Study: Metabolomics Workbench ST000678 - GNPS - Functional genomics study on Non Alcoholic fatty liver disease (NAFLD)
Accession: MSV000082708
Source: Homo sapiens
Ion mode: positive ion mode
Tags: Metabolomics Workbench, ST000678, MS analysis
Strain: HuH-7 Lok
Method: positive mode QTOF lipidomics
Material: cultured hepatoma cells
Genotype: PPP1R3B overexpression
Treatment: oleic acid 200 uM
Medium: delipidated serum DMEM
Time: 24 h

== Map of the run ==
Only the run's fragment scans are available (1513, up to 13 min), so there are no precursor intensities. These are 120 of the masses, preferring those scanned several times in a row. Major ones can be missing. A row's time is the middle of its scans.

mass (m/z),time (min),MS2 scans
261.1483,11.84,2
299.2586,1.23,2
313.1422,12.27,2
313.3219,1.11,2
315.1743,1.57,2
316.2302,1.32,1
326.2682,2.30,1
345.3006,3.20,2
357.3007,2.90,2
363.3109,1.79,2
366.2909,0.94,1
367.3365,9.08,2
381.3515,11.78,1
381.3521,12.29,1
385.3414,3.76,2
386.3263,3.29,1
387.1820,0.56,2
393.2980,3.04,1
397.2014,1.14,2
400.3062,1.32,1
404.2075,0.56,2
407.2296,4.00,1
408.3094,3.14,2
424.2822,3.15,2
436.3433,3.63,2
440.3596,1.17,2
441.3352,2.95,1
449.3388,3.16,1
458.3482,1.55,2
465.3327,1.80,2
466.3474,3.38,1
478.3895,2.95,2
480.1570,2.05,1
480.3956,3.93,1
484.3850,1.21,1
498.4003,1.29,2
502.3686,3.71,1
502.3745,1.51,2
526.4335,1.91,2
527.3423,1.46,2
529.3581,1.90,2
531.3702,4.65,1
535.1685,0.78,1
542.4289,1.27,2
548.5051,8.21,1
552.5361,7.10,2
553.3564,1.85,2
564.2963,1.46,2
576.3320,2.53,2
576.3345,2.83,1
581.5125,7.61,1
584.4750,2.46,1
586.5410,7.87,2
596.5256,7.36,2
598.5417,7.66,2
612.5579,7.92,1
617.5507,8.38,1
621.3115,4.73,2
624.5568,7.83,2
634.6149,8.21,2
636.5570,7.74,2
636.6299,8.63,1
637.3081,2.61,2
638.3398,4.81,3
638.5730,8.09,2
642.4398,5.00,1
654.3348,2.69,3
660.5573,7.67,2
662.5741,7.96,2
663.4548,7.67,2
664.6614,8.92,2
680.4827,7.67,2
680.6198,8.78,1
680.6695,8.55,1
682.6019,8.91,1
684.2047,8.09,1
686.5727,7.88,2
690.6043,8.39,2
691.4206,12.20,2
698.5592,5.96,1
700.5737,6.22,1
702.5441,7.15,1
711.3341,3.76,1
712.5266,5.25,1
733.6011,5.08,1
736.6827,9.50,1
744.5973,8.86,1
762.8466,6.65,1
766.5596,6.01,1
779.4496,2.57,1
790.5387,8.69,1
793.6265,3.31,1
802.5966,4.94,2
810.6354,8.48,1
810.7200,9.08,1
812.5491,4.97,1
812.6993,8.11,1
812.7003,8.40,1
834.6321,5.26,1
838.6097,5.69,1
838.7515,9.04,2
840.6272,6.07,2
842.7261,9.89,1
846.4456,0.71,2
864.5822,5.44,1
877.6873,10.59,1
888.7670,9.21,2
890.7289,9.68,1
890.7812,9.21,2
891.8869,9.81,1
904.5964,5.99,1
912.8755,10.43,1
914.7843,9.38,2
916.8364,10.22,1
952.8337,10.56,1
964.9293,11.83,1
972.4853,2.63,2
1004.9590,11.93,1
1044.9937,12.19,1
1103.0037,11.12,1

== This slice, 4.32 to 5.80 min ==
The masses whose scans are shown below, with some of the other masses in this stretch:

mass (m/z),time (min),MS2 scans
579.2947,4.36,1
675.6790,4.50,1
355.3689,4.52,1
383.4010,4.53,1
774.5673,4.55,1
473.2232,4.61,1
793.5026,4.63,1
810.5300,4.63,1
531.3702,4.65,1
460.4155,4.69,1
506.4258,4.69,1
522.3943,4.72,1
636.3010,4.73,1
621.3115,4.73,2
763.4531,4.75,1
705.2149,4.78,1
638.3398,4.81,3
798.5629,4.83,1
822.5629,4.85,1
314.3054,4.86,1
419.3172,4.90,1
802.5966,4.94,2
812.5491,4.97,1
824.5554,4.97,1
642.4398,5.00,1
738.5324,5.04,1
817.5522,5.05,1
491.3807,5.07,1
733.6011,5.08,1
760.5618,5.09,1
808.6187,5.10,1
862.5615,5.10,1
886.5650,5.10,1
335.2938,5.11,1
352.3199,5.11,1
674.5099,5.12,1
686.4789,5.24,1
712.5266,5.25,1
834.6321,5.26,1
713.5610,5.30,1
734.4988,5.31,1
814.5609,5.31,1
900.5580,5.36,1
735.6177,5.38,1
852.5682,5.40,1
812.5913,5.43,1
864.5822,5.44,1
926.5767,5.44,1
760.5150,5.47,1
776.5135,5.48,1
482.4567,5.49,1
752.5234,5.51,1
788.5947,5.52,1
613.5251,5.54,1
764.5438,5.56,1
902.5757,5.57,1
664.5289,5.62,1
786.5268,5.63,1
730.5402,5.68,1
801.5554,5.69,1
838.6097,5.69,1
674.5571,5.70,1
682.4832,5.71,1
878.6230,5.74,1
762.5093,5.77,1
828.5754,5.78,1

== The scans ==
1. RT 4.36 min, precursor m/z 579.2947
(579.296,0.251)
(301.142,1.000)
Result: Ion formula C32H44NaO8+; adduct and structure open. A better scan would help confirm this.
Peak assignments: 301.142: C16H22NaO4+; 579.296: C32H44NaO8+ precursor

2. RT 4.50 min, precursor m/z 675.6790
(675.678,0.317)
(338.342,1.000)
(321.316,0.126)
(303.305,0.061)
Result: Ion formula C44H87N2O2+; adduct and structure open.
Peak assignments: 303.305: C22H39+; 321.316: C22H41O+; 338.342: C22H44NO+; 675.678: C44H87N2O2+ precursor

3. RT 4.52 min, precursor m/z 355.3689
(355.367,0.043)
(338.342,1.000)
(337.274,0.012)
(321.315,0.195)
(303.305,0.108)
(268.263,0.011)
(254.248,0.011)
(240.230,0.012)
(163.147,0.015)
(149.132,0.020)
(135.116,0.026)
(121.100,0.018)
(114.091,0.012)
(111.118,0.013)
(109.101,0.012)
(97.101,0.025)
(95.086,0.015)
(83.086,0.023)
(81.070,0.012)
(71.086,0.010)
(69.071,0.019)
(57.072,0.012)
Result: Ion formula C22H47N2O+; adduct and structure open.
Peak assignments: 338.342: C22H44NO+ loss of NH3; 355.367: C22H47N2O+ precursor

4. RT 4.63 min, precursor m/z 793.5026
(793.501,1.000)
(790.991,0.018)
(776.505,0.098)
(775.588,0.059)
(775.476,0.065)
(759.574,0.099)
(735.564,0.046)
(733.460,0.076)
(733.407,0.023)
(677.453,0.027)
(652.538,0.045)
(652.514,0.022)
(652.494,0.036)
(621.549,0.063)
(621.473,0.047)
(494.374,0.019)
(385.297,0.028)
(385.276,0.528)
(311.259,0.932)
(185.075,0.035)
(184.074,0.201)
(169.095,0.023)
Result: Best ion formula, uncertain: C44H74O10P+.
Peak assignments: 311.259: C19H35O3+; 385.276: C25H37O3+; 621.473: C37H65O7+; 793.501: C44H74O10P+ precursor

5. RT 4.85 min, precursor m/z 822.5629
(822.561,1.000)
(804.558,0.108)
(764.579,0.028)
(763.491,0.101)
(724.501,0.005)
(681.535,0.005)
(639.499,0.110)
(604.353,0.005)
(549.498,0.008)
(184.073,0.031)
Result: Best ion formula, uncertain: C44H82NNaO9P+.
Peak assignments: 681.535: C42H75NaO3P+; 763.491: C41H73NaO9P+ loss of C3H9N; 822.561: C44H82NNaO9P+ precursor

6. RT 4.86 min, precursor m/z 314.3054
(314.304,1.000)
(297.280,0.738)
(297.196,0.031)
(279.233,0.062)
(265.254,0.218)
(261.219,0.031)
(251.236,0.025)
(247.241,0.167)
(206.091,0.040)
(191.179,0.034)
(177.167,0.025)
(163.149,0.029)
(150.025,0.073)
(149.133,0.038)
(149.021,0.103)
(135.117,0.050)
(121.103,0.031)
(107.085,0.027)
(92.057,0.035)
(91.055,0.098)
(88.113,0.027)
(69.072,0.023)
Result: Ion formula C19H40NO2+; adduct and structure open.
Peak assignments: 91.055: C7H7+; 135.117: C10H15+; 149.133: C11H17+; 247.241: C18H31+; 265.254: C18H33O+; 297.280: C19H37O2+ loss of NH3; 314.304: C19H40NO2+ precursor

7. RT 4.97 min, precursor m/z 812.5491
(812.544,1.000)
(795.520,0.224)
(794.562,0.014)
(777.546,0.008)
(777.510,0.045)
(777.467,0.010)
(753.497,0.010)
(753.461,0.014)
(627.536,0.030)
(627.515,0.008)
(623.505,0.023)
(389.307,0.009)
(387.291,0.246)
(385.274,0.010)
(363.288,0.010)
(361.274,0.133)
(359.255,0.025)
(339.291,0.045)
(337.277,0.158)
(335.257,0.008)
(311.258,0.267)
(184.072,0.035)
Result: Ion formula C44H79NO10P+; adduct and structure open.
Peak assignments: 311.258: C19H35O3+; 337.277: C24H35N+•; 339.291: C21H39O3+; 361.274: C23H37O3+; 387.291: C25H39O3+; 623.505: C41H67O4+; 627.536: C41H71O4+; 777.510: C44H74O9P+ loss of H2O + NH3; 795.520: C44H76O10P+ loss of NH3; 812.544: C44H79NO10P+ precursor

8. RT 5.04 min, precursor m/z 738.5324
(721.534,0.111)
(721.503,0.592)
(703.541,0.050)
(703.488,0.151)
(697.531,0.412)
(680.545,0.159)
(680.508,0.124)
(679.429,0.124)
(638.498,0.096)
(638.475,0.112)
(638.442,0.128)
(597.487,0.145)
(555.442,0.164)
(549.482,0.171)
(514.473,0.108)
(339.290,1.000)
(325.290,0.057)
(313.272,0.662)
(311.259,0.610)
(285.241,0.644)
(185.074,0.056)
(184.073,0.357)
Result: Best ion formula, uncertain: C38H77NO10P+. Likely class: Glycerophospholipids. A better scan would help confirm this.
Peak assignments: 184.073: C5H15NO4P+; 285.241: C17H33O3+; 311.259: C19H35O3+; 313.272: C19H37O3+; 325.290: C24H37+; 339.290: C21H39O3+; 555.442: C36H59O4+; 597.487: C32H70O7P+; 638.442: C32H65NO9P+; 638.475: C33H69NO8P+; 638.498: C37H68NO7+; 703.488: C38H72O9P+ loss of H2O + NH3; 721.503: C38H74O10P+ loss of NH3

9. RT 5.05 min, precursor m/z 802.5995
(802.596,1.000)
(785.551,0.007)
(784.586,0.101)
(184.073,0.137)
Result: Ion C44H85NO9P+, likely [M+H]+ of C44H84NO9P; structure open. Likely class: Glycerophospholipids.
Peak assignments: 184.073: C5H15NO4P+; 784.586: C44H83NO8P+ loss of H2O; 802.596: C44H85NO9P+ precursor

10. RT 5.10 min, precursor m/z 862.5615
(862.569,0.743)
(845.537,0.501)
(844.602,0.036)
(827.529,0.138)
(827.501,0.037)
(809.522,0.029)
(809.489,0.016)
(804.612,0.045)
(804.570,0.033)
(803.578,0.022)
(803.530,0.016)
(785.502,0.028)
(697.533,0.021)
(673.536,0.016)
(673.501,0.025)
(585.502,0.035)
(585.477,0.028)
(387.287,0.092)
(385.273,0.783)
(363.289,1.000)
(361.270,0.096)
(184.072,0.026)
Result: C48H77O10P, [M+NH4]+: BMP 20:3_22:6 or an isomer (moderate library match).
Peak assignments: 363.289: C23H39O3+; 862.569: C48H81NO10P+ precursor

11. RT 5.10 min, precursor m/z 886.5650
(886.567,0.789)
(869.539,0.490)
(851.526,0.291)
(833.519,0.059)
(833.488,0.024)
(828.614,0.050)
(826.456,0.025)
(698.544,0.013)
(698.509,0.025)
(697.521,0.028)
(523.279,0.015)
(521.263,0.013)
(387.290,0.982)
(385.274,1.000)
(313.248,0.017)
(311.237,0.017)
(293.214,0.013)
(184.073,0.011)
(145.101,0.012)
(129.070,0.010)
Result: Mass differences fit NH3 to 869.539, H2O + NH3 to 851.526. No confident formula. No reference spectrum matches.

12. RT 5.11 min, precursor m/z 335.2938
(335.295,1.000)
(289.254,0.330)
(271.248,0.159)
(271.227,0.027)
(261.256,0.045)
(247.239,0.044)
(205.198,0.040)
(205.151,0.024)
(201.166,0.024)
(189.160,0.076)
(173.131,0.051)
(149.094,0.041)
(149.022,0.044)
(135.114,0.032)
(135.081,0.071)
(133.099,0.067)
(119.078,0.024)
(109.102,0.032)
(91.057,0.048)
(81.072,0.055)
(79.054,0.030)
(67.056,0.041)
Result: A weak lead: FA 20:3 ethyl ester, C22H38O2, [M+H]+.

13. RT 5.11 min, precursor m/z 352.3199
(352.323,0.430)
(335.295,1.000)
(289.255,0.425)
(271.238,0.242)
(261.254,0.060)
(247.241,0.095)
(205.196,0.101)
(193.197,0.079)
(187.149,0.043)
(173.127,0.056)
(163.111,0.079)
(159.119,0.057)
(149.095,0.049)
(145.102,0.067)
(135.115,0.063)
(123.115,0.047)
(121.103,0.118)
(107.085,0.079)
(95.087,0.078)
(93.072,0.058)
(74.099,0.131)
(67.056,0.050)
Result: Elutes with scan 12, and together they fit one molecule, C22H38O2, as [M+H]+ there and [M+NH4]+ here. Without that clue: Small ions: 145.102 C11H13+, 107.085 C8H11+. No confident formula. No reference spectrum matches.

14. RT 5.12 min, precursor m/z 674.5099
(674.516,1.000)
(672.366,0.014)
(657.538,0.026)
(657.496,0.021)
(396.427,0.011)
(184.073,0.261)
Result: Level 4: C37H73NO7P+.
Peak assignments: 184.073: C5H15NO4P+; 674.516: C37H73NO7P+ precursor

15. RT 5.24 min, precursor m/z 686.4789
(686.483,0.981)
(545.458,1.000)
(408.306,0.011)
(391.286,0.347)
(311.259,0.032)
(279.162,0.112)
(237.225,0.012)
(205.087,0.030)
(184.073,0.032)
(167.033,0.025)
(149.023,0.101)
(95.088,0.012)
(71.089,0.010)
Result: PE 32:3, C37H68NO8P, [M+H]+; phosphatidylethanolamine by its class-specific fragments.
Peak assignments: 149.023: C8H5O3+; 279.162: C19H21NO+•; 391.286: C24H39O4+; 545.458: C35H61O4+; 686.483: C37H69NO8P+ precursor

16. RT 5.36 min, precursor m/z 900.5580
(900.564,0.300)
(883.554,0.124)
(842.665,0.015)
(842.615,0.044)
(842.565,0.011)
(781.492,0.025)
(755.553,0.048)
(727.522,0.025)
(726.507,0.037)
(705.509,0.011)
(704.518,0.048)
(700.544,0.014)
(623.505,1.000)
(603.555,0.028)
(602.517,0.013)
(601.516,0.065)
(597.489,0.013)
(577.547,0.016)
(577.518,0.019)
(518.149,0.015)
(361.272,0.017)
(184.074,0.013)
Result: Level 3: PI 38:6 | C47H79O13P | [M+NH4]+. Only the total of carbons and double bonds is known.
Peak assignments: 601.516: C39H69O4+; 623.505: C41H67O4+; 704.518: C45H71NO3P+; 883.554: C47H82NO12P+•; 900.564: C47H83NO13P+ precursor

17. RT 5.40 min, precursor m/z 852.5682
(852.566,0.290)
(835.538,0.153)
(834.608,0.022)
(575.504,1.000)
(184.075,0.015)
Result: Ion C43H83NO13P+, likely [M+NH4]+ of C43H79O13P; structure open.
Peak assignments: 575.504: C37H67O4+; 835.538: C43H80O13P+ loss of NH3; 852.566: C43H83NO13P+ precursor

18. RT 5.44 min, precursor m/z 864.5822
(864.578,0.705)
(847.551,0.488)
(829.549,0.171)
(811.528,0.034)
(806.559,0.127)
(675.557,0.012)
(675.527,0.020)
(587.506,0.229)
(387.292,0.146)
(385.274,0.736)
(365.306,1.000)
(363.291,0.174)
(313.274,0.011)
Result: Best ion formula, uncertain: C48H83NO10P+.
Peak assignments: 365.306: C23H41O3+; 385.274: C25H37O3+; 587.506: C38H67O4+; 847.551: C48H80O10P+ loss of NH3; 864.578: C48H83NO10P+ precursor

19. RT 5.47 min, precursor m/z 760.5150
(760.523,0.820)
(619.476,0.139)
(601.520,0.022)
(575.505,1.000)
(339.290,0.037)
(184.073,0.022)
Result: Fragments are those of a phosphatidylserine. Mass fits PS 34:2, C40H74NO10P, as [M+H]+.
Peak assignments: 575.505: C37H67O4+

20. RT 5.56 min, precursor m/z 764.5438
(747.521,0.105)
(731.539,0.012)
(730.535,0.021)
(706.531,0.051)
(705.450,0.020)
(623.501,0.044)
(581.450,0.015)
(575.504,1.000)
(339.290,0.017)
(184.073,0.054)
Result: Lipid: PG 34:2 (C40H75O10P, [M+NH4]+).
Peak assignments: 575.504: C37H67O4+; 623.501: C34H72O7P+; 747.521: C40H76O10P+ loss of NH3

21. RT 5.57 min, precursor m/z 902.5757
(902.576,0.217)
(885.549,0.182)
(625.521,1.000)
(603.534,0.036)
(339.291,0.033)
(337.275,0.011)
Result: [M+NH4]+ of PI 38:5, C47H81O13P (rule-based lipid annotation). Only the total of carbons and double bonds is known.
Peak assignments: 625.521: C41H69O4+; 885.549: C47H82O13P+ loss of NH3; 902.576: C47H85NO13P+ precursor

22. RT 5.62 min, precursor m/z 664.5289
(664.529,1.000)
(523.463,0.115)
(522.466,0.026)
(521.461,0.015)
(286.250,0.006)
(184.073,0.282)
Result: [M+H]+ of PC O-28:0, C36H74NO7P (rule-based lipid annotation).
Peak assignments: 184.073: C5H15NO4P+; 522.466: C29H65NO4P+; 664.529: C36H75NO7P+ precursor

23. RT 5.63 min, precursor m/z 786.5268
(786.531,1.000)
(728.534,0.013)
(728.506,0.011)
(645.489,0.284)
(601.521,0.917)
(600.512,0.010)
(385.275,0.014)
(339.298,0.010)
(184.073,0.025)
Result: PS 36:3, C42H76NO10P, [M+H]+; phosphatidylserine by its class-specific fragments.
Peak assignments: 601.521: C39H69O4+; 786.531: C42H77NO10P+ precursor

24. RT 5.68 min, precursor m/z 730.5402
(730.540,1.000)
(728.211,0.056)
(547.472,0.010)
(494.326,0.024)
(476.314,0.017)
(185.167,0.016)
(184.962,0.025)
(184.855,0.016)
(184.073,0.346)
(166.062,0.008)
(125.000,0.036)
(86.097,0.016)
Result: Level 3: PC 32:2 | C40H76NO8P | [M+H]+.
Peak assignments: 86.097: C5H12N+; 125.000: C2H6O4P+; 184.073: C5H15NO4P+; 476.314: C24H47NO6P+; 494.326: C24H49NO7P+; 730.540: C40H77NO8P+ precursor

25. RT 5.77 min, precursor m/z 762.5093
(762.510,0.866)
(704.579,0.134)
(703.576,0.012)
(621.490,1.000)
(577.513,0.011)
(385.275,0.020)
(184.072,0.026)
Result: Lipid: PE 38:7 (C43H72NO8P, [M+H]+).
Peak assignments: 621.490: C41H65O4+; 762.510: C43H73NO8P+ precursor

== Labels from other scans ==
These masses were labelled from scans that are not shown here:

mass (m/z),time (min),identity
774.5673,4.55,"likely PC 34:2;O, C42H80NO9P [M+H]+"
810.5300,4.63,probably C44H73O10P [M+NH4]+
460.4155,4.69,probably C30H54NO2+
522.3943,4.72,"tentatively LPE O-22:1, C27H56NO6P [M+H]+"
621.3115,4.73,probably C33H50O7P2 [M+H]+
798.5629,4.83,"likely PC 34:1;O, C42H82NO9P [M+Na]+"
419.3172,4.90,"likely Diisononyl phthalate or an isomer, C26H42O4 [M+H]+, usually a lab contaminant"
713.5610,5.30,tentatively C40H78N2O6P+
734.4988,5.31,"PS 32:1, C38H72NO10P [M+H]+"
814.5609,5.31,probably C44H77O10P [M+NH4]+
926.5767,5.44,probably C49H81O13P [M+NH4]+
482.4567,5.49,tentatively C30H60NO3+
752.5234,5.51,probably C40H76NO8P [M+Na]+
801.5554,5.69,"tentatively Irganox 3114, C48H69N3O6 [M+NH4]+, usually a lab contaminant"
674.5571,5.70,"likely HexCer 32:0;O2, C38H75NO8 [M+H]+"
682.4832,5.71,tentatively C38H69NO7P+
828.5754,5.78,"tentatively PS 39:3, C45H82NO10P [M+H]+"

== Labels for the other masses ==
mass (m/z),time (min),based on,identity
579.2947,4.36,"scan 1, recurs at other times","probably C32H44NaO8+ (perhaps background, or a peak's tail)"
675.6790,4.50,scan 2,C44H87N2O2+
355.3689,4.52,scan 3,C22H47N2O+
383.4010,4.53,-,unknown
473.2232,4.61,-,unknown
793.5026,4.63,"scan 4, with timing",probably [M+H]+ of the molecule that gives 810.5300 (C44H73O10P)
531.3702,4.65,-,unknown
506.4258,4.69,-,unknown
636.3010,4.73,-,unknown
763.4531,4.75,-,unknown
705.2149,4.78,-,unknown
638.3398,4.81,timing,probably [M+NH4]+ of the molecule that gives 621.3115 (C33H50O7P2)
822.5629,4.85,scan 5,tentatively C44H82NNaO9P+
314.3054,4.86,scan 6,C19H40NO2+
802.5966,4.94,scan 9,probably C44H84NO9P [M+H]+
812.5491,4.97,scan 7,C44H79NO10P+
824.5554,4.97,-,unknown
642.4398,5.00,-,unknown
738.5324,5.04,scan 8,tentatively C38H77NO10P+
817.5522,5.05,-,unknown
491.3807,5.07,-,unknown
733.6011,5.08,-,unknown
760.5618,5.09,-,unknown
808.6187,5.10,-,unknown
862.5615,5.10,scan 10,"tentatively BMP 20:3_22:6 or an isomer, C48H77O10P [M+NH4]+"
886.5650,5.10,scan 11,unknown
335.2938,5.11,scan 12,"tentatively FA 20:3 ethyl ester, C22H38O2 [M+H]+"
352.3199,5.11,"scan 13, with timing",probably [M+NH4]+ of the molecule that gives 335.2938 (tentatively FA 20:3 ethyl ester)
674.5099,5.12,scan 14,C37H73NO7P+
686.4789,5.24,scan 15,"PE 32:3, C37H68NO8P [M+H]+"
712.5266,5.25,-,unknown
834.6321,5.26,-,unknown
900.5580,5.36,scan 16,"PI 38:6, C47H79O13P [M+NH4]+"
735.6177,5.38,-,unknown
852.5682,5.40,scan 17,probably C43H79O13P [M+NH4]+
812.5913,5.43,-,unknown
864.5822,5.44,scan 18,tentatively C48H83NO10P+
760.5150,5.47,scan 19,"PS 34:2, C40H74NO10P [M+H]+"
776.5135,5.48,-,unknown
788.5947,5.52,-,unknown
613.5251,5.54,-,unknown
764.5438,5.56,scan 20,"PG 34:2 or its isomer BMP, C40H75O10P [M+NH4]+"
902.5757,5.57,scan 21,"PI 38:5, C47H81O13P [M+NH4]+"
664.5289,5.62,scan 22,"PC O-28:0, C36H74NO7P [M+H]+"
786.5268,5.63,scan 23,"PS 36:3, C42H76NO10P [M+H]+"
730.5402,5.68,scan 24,"PC 32:2, C40H76NO8P [M+H]+"
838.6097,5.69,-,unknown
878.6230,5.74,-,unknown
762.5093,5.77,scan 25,"PE 38:7, C43H72NO8P [M+H]+"

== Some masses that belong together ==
- At 4.63 min, 2 masses probably come from one molecule, C44H73O10P: 810.5300 [M+NH4]+ and 793.5026 [M+H]+.
- At 4.73 min, 2 masses probably come from one molecule, C33H50O7P2: 621.3115 [M+H]+ and 638.3398 [M+NH4]+.
- At 5.11 min, 2 masses probably come from one molecule, tentatively FA 20:3 ethyl ester (C22H38O2): 335.2938 [M+H]+ and 352.3199 [M+NH4]+.